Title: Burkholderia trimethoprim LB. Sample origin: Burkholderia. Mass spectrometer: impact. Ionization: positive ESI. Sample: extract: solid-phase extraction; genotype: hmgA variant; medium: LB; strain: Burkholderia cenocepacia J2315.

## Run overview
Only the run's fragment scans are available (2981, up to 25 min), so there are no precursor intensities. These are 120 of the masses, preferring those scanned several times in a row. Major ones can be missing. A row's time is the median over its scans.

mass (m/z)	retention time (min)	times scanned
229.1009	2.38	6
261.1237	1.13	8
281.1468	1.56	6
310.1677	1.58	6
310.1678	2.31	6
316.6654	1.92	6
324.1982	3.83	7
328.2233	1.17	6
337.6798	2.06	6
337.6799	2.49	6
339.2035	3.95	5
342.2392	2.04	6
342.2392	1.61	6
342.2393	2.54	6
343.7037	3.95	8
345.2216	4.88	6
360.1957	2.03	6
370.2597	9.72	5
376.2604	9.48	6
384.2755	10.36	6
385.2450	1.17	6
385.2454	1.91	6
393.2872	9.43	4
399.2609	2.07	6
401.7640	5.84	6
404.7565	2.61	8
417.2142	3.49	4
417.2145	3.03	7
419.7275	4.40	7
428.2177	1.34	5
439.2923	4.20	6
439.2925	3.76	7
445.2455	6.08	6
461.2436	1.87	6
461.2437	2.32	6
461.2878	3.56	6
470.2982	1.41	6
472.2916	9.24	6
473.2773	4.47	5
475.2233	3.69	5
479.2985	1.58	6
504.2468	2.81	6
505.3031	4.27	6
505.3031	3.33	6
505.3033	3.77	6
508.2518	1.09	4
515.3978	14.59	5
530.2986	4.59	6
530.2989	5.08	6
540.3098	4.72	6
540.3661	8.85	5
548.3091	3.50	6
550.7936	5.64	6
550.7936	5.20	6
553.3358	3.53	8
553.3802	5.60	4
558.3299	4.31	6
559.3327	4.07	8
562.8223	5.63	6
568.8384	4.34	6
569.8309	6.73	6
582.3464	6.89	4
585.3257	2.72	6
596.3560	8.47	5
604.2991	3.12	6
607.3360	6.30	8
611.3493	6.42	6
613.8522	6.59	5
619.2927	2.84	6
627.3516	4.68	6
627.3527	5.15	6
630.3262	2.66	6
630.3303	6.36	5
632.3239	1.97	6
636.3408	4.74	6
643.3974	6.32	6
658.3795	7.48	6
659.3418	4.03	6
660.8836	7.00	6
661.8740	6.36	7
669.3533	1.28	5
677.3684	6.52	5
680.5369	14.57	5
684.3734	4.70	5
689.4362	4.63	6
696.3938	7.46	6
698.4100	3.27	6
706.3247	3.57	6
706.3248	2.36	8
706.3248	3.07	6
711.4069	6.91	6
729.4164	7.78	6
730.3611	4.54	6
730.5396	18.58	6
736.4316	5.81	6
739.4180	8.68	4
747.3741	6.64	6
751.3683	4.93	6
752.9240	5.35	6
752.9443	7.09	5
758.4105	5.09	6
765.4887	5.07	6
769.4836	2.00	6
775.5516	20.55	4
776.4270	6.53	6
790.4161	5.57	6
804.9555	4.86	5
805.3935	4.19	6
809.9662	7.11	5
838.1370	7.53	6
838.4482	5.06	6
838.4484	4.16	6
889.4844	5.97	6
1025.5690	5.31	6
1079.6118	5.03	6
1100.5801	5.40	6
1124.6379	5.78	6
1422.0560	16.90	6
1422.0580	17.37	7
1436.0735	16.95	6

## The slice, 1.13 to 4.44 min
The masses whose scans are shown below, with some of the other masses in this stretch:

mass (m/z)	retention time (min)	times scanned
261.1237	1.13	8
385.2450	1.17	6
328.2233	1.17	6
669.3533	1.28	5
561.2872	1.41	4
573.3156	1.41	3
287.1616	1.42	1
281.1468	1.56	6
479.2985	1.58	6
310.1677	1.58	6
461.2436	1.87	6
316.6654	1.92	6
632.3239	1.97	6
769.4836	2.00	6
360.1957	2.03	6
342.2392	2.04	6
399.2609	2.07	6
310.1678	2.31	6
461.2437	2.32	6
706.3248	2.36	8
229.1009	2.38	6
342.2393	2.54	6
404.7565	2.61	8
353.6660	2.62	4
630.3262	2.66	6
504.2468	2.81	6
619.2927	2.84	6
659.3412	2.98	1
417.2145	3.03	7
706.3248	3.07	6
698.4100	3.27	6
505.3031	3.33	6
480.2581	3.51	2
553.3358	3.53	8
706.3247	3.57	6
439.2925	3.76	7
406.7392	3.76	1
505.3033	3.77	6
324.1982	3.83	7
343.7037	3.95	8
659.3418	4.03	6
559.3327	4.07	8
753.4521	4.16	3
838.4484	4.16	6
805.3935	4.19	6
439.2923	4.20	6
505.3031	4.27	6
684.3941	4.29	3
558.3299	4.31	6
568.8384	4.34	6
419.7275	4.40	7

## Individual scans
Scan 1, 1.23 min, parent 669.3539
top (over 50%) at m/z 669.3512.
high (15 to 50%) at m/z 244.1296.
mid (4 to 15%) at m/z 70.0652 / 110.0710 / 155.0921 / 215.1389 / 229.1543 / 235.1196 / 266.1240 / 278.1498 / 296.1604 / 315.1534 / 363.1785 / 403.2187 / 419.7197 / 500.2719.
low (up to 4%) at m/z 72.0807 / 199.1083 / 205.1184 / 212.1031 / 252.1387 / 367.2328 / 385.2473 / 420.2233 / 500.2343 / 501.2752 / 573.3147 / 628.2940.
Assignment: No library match. Formula: undetermined. By mass alone: 155.0921 C6H11N4O+, 110.0710 C5H8N3+, 72.0807 C4H10N+, 70.0652 C4H8N+.

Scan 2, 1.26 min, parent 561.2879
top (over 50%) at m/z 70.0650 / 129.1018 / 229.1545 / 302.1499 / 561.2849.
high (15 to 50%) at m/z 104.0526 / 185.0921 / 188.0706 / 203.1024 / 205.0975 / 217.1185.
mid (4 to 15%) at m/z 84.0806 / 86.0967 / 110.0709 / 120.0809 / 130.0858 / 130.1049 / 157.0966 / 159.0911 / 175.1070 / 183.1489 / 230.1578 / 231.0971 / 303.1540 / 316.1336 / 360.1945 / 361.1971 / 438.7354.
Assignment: Likely formula C27H40N6O5S ([M+H]+, ion C27H41N6O5S+).
Fragment ions: 70.0650: C4H8N+ | 84.0806: C5H10N+ | 86.0967: C5H12N+ | 104.0526: C4H10NS+ | 110.0709: C5H8N3+ | 120.0809: C8H10N+ | 129.1018: C6H13N2O+ | 130.0858: C6H12NO2+ | 157.0966: C7H13N2O2+ | 159.0911: C10H11N2+ | 175.1070: C7H15N2O3+ | 183.1489: C10H19N2O+ | 185.0921: C8H13N2O3+ | 188.0706: C11H10NO2+ | 203.1024: C8H15N2O4+ | 205.0975: C11H13N2O2+ | 229.1545: C11H21N2O3+ | 231.0971: C9H15N2O5+ | 561.2849: C27H41N6O5S+ precursor
Ranked candidates for C27H40N6O5S [M+H]+: CSCCC(N)C(=O)NC(CCCCN)C(=O)N1CCCC1C(=O)NC(Cc1c[nH]c2ccccc12)C(=O)O (in silico) (0.20) | not listed (0.80)

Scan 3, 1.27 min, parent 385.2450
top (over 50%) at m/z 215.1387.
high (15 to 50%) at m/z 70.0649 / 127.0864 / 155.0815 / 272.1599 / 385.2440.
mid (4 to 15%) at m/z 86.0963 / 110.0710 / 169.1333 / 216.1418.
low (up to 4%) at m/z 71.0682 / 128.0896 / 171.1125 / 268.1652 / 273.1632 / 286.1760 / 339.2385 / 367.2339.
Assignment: The ion is C18H33N4O5+. Class: Polypeptides.
Fragment ions: 70.0649: C4H8N+ | 86.0963: C5H12N+ | 110.0710: C5H8N3+ | 127.0864: C6H11N2O+ | 155.0815: C7H11N2O2+ | 169.1333: C9H17N2O+ | 215.1387: C10H19N2O3+ (C8H14N2O2 lost) | 272.1599: C12H22N3O4+ (C6H11NO lost) | 385.2440: C18H33N4O5+ precursor

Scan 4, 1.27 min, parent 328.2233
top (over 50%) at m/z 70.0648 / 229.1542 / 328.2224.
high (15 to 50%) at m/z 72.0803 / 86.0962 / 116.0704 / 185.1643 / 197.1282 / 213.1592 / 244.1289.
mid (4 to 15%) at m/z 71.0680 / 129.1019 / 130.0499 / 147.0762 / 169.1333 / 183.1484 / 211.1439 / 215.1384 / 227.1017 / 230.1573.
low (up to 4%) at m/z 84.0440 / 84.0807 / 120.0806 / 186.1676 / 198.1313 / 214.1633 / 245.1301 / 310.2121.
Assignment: The ion is C16H30N3O4+.
Fragment ions: 70.0648: C4H8N+ | 72.0803: C4H10N+ | 86.0962: C5H12N+ | 116.0704: C5H10NO2+ | 129.1019: C6H13N2O+ (C10H17NO3 lost) | 130.0499: C5H8NO3+ (C11H22N2O lost) | 147.0762: C5H11N2O3+ (C11H19NO lost) | 169.1333: C9H17N2O+ (C7H13NO3 lost) | 183.1484: C10H19N2O+ (C6H11NO3 lost) | 185.1643: C10H21N2O+ (C6H9NO3 lost) | 197.1282: C10H17N2O2+ (C6H13NO2 lost) | 211.1439: C11H19N2O2+ (C5H11NO2 lost) | 213.1592: C11H21N2O2+ (C5H9NO2 lost) | 215.1384: C10H19N2O3+ (C6H11NO lost) | 227.1017: C10H15N2O4+ (C6H15N lost) | 229.1542: C11H21N2O3+ (C5H9NO lost) | 244.1289: C10H18N3O4+ (C6H12 lost) | 328.2224: C16H30N3O4+ precursor

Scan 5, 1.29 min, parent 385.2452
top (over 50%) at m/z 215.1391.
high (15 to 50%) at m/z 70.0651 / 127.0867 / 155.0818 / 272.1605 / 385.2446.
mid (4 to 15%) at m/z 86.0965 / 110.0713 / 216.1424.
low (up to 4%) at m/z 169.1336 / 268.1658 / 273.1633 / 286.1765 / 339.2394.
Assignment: The ion is C18H33N4O5+.
Fragment ions: 70.0651: C4H8N+ | 86.0965: C5H12N+ | 110.0713: C5H8N3+ | 127.0867: C6H11N2O+ | 155.0818: C7H11N2O2+ | 215.1391: C10H19N2O3+ (C8H14N2O2 lost) | 272.1605: C12H22N3O4+ (C6H11NO lost) | 385.2446: C18H33N4O5+ precursor

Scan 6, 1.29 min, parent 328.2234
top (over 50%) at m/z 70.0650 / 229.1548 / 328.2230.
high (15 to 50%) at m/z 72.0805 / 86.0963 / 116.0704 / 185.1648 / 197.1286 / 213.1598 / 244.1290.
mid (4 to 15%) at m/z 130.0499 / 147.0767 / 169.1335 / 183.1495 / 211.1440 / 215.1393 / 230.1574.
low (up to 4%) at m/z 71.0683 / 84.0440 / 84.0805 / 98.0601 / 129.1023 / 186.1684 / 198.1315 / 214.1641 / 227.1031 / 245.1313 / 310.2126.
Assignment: The ion is C16H30N3O4+.
Fragment ions: 70.0650: C4H8N+ | 72.0805: C4H10N+ | 86.0963: C5H12N+ | 116.0704: C5H10NO2+ | 130.0499: C5H8NO3+ (C11H22N2O lost) | 147.0767: C5H11N2O3+ (C11H19NO lost) | 169.1335: C9H17N2O+ (C7H13NO3 lost) | 183.1495: C10H19N2O+ (C6H11NO3 lost) | 185.1648: C10H21N2O+ (C6H9NO3 lost) | 197.1286: C10H17N2O2+ (C6H13NO2 lost) | 211.1440: C11H19N2O2+ (C5H11NO2 lost) | 213.1598: C11H21N2O2+ (C5H9NO2 lost) | 215.1393: C10H19N2O3+ (C6H11NO lost) | 229.1548: C11H21N2O3+ (C5H9NO lost) | 244.1290: C10H18N3O4+ (C6H12 lost) | 328.2230: C16H30N3O4+ precursor

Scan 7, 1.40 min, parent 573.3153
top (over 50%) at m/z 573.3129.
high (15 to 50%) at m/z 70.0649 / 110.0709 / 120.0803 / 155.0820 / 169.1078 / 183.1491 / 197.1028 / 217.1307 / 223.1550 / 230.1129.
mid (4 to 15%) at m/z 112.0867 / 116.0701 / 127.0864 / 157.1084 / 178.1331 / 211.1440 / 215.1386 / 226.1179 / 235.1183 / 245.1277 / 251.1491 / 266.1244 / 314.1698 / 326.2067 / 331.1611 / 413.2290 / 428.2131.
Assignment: [M+H]+ of C27H40N8O6; a weak lead is NC(N)=NCCCC(N)C(=O)NCC(=O)N1CCCC1C(=O)NC(Cc1ccccc1)C(=O)N1CCCC1C(=O)O or something close to it. Class: Polypeptides.
Fragment ions: 70.0649: C4H8N+ | 110.0709: C5H8N3+ | 112.0867: C5H10N3+ | 116.0701: C5H10NO2+ | 120.0803: C8H10N+ | 127.0864: C6H11N2O+ | 155.0820: C7H11N2O2+ | 157.1084: C6H13N4O+ | 169.1078: C7H13N4O+ | 178.1331: C10H16N3+ | 183.1491: C10H19N2O+ | 211.1440: C11H19N2O2+ | 215.1386: C10H19N2O3+ | 223.1550: C11H19N4O+ | 226.1179: C10H16N3O3+ | 230.1129: C9H16N3O4+ | 245.1277: C14H17N2O2+ | 266.1244: C11H16N5O3+ | 326.2067: C16H28N3O4+ | 413.2290: C21H29N6O3+ (C6H12N2O3 lost) | 428.2131: C16H28N8O6+•

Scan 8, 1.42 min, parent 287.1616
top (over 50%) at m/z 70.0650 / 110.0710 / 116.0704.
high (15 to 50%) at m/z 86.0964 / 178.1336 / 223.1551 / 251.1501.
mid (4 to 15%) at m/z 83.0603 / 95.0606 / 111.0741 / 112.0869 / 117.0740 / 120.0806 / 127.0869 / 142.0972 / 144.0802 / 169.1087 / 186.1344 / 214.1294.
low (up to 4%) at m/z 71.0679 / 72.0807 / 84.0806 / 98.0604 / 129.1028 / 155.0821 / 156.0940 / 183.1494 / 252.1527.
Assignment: Likely formula C13H22N2O5 ([M+H]+, ion C13H23N2O5+).
Fragment ions: 70.0650: C4H8N+ | 83.0603: C4H7N2+ | 86.0964: C5H12N+ | 95.0606: C5H7N2+ (C8H16O5 lost) | 116.0704: C5H10NO2+ (C8H13NO3 lost) | 120.0806: C8H10N+ (C5H13NO5 lost) | 127.0869: C6H11N2O+ (C7H12O4 lost) | 144.0802: C10H10N+

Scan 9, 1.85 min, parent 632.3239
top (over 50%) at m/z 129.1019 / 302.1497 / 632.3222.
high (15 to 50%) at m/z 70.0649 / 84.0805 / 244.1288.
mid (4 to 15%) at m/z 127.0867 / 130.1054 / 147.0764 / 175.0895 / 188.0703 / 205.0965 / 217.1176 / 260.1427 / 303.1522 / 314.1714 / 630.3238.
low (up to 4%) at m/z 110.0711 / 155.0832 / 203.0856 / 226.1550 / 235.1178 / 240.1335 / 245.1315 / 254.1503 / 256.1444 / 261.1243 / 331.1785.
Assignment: [M+H]+ of C30H45N7O6S; a weak lead is CSCCC(NC(=O)C(C)N)C(=O)NC(CCCCN)C(=O)N1CCCC1C(=O)NC(Cc1c[nH]c2ccccc12)C(=O)O or something close to it.
Fragment ions: 70.0649: C4H8N+ | 84.0805: C5H10N+ | 127.0867: C6H11N2O+ | 129.1019: C6H13N2O+ | 147.0764: C5H11N2O3+ | 175.0895: C7H15N2OS+ | 205.0965: C11H13N2O2+ | 217.1176: C9H17N2O4+ | 244.1288: C10H18N3O4+ | 632.3222: C30H46N7O6S+ precursor
Ranked candidates for C30H45N7O6S [M+H]+: CSCCC(NC(=O)C(C)N)C(=O)NC(CCCCN)C(=O)N1CCCC1C(=O)NC(Cc1c[nH]c2ccccc12)C(=O)O (0.40) | not listed (0.60)

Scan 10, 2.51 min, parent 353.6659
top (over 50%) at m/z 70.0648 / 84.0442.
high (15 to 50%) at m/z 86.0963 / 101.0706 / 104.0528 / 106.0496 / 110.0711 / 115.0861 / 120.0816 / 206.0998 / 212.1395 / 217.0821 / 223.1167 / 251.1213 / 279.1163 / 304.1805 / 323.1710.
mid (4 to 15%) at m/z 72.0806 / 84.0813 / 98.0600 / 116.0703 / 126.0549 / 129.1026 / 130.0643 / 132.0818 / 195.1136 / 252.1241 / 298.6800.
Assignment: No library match. Formula: undetermined. By mass alone: 129.1026 C6H13N2O+, 126.0549 C6H8NO2+, 116.0703 C5H10NO2+, 115.0861 C5H11N2O+, 110.0711 C5H8N3+, 106.0496 C3H8NO3+, 101.0706 C4H9N2O+, 98.0600 C5H8NO+, 86.0963 C5H12N+, 84.0813 C5H10N+, 84.0442 C4H6NO+, 72.0806 C4H10N+, 70.0648 C4H8N+.

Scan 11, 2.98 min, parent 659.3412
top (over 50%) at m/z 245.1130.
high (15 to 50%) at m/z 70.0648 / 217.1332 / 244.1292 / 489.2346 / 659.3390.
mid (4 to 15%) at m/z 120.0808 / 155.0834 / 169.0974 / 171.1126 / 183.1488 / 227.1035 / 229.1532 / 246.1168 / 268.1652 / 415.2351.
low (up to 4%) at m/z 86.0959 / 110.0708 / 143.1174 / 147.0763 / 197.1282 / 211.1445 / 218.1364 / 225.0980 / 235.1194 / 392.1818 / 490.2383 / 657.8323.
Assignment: [M+H]+ of C32H46N6O9; a weak lead is CC(NC(=O)C(N)C(C)C)C(=O)N1CCCC1C(=O)NC(Cc1ccccc1)C(=O)N1CCCC1C(=O)NC(CCC(=O)O)C(=O)O or something close to it.
Fragment ions: 70.0648: C4H8N+ | 120.0808: C8H10N+ | 169.0974: C8H13N2O2+ | 171.1126: C8H15N2O2+ | 183.1488: C10H19N2O+ | 217.1332: C13H17N2O+ | 227.1035: C11H11N6+ | 244.1292: C10H18N3O4+ | 245.1130: C10H17N2O5+ | 268.1652: C13H22N3O3+ | 489.2346: C24H33N4O7+ (C8H14N2O2 lost) | 659.3390: C32H47N6O9+ precursor
Ranked candidates for C32H46N6O9 [M+H]+: CC(NC(=O)C(N)C(C)C)C(=O)N1CCCC1C(=O)NC(Cc1ccccc1)C(=O)N1CCCC1C(=O)NC(CCC(=O)O)C(=O)O (0.39) | not listed (0.61)

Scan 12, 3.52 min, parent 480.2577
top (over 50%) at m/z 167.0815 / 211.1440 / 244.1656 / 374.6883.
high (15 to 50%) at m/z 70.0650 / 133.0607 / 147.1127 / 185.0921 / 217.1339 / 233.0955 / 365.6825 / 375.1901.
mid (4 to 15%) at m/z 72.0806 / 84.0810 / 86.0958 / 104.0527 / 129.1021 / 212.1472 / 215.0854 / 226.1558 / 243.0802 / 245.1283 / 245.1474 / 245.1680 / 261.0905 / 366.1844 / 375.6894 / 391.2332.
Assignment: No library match. Formula: undetermined. By mass alone: 167.0815 C8H11N2O2+, 147.1127 C6H15N2O2+, 129.1021 C6H13N2O+, 86.0958 C5H12N+, 84.0810 C5H10N+, 72.0806 C4H10N+, 70.0650 C4H8N+.

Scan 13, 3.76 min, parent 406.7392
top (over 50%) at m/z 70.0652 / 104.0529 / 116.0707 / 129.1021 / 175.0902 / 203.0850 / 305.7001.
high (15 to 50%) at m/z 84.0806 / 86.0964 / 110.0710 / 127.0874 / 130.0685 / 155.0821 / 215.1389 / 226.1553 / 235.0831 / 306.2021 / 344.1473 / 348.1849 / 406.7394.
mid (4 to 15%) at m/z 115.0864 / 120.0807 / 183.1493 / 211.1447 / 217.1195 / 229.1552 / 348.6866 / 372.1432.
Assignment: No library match. Formula: undetermined. By mass alone: 129.1021 C6H13N2O+, 120.0807 C8H10N+, 116.0707 C5H10NO2+, 115.0864 C5H11N2O+, 110.0710 C5H8N3+, 86.0964 C5H12N+, 84.0806 C5H10N+, 70.0652 C4H8N+.

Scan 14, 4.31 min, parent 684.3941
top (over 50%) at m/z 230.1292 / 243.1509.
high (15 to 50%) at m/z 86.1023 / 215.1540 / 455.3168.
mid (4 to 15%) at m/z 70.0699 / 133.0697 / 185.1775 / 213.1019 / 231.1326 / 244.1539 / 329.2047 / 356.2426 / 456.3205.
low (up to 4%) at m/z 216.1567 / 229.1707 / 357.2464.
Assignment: Likely formula C31H53N7O10 ([M+H]+, ion C31H54N7O10+). This scan alone may not settle the call.
Fragment ions: 213.1019: C13H13N2O+ | 215.1540: C14H19N2+ | 230.1292: C13H16N3O+ | 356.2426: C19H34NO5+

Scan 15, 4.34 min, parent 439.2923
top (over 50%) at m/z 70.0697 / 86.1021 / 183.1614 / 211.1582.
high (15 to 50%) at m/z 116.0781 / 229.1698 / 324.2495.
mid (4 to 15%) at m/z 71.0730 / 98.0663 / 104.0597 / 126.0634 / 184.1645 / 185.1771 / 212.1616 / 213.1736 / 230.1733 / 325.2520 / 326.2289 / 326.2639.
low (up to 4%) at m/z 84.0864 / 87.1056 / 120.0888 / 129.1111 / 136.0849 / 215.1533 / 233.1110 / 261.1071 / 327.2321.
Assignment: The ion is C22H39N4O5+. This scan alone may not settle the call.

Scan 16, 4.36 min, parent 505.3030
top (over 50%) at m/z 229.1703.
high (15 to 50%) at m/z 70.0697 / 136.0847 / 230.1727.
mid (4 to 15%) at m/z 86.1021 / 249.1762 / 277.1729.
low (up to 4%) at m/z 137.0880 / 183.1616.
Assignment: [M+H]+ of C26H40N4O6; a weak lead is CCC(C)C(NC(=O)C1CCCN1C(=O)C(NC(=O)C(N)Cc1ccc(O)cc1)C(C)CC)C(=O)O or something close to it. This scan alone may not settle the call.
Fragment ions: 229.1703: C15H21N2+

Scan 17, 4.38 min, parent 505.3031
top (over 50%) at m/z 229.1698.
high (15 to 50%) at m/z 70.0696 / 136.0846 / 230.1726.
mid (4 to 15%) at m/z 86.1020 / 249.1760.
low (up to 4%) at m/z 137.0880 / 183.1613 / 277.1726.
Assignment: [M+H]+ of C26H40N4O6; a weak lead is CCC(C)C(NC(=O)C1CCCN1C(=O)C(NC(=O)C(N)Cc1ccc(O)cc1)C(C)CC)C(=O)O or something close to it. This scan alone may not settle the call.
Fragment ions: 229.1698: C15H21N2+

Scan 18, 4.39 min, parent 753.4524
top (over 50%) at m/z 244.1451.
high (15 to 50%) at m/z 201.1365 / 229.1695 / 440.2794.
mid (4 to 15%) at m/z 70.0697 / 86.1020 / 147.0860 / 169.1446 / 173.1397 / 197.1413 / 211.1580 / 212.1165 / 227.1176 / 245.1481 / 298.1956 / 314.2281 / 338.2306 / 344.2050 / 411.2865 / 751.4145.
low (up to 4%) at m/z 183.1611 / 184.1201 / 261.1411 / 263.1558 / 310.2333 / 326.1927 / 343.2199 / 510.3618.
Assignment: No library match. Formula: undetermined. By mass alone: 173.1397 C7H17N4O+, 169.1446 C8H17N4+.

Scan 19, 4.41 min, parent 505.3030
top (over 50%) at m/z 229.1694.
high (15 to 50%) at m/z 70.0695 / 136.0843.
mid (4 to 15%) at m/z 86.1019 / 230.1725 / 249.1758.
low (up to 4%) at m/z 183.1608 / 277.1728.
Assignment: [M+H]+ of C26H40N4O6; a weak lead is CCC(C)C(NC(=O)C1CCCN1C(=O)C(NC(=O)C(N)Cc1ccc(O)cc1)C(C)CC)C(=O)O or something close to it. This scan alone may not settle the call.
Fragment ions: 229.1694: C15H21N2+

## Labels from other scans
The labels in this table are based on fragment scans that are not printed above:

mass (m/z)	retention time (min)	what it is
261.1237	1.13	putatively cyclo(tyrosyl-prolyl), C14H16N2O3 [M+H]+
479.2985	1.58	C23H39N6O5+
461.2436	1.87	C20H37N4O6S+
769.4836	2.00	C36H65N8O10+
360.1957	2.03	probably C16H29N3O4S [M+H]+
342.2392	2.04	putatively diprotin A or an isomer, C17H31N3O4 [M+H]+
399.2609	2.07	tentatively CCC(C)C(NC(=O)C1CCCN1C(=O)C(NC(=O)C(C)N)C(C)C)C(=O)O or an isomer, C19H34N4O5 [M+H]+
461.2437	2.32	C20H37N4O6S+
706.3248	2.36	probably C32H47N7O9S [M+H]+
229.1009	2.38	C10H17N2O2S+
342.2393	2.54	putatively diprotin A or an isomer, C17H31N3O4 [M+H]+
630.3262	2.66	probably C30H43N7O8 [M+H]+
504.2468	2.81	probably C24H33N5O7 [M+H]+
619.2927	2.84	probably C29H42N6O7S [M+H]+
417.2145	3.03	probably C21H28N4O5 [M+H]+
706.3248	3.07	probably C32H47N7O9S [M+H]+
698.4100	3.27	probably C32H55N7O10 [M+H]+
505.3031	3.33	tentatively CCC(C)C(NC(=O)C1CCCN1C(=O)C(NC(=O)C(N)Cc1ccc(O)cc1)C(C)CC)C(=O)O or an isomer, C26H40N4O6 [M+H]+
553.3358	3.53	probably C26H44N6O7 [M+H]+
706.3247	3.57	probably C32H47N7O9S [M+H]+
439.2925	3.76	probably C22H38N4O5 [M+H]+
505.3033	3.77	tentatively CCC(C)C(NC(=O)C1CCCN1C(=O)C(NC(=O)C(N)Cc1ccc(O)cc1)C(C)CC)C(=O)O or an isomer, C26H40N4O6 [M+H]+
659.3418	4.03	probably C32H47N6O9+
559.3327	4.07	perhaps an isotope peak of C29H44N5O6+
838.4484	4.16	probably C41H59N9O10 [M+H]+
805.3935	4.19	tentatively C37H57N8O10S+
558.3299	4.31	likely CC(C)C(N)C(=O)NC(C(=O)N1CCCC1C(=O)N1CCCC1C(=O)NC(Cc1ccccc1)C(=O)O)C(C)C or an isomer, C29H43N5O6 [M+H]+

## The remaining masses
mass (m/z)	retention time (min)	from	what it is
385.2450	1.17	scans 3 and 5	C18H33N4O5+
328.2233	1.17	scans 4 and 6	C16H30N3O4+
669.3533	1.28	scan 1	unknown
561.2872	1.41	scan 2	probably C27H40N6O5S [M+H]+
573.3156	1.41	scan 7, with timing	tentatively NC(N)=NCCCC(N)C(=O)NCC(=O)N1CCCC1C(=O)NC(Cc1ccccc1)C(=O)N1CCCC1C(=O)O or an isomer, C27H40N8O6 [M+H]+, though it may just be [2M+H]+ of the molecule that gives 287.1616 (C13H22N2O5)
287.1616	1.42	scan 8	probably C13H22N2O5 [M+H]+
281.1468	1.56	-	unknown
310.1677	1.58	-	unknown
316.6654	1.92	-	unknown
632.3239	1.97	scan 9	tentatively CSCCC(NC(=O)C(C)N)C(=O)NC(CCCCN)C(=O)N1CCCC1C(=O)NC(Cc1c[nH]c2ccccc12)C(=O)O or an isomer, C30H45N7O6S [M+H]+
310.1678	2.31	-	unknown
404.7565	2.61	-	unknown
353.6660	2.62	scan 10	unknown
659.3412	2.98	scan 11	tentatively CC(NC(=O)C(N)C(C)C)C(=O)N1CCCC1C(=O)NC(Cc1ccccc1)C(=O)N1CCCC1C(=O)NC(CCC(=O)O)C(=O)O or an isomer, C32H46N6O9 [M+H]+
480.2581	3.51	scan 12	unknown
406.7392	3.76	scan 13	unknown
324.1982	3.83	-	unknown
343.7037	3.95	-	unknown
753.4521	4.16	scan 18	unknown
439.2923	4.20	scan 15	probably C22H39N4O5+
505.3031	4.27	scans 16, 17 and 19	tentatively CCC(C)C(NC(=O)C1CCCN1C(=O)C(NC(=O)C(N)Cc1ccc(O)cc1)C(C)CC)C(=O)O or an isomer, C26H40N4O6 [M+H]+
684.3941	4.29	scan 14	probably C31H53N7O10 [M+H]+
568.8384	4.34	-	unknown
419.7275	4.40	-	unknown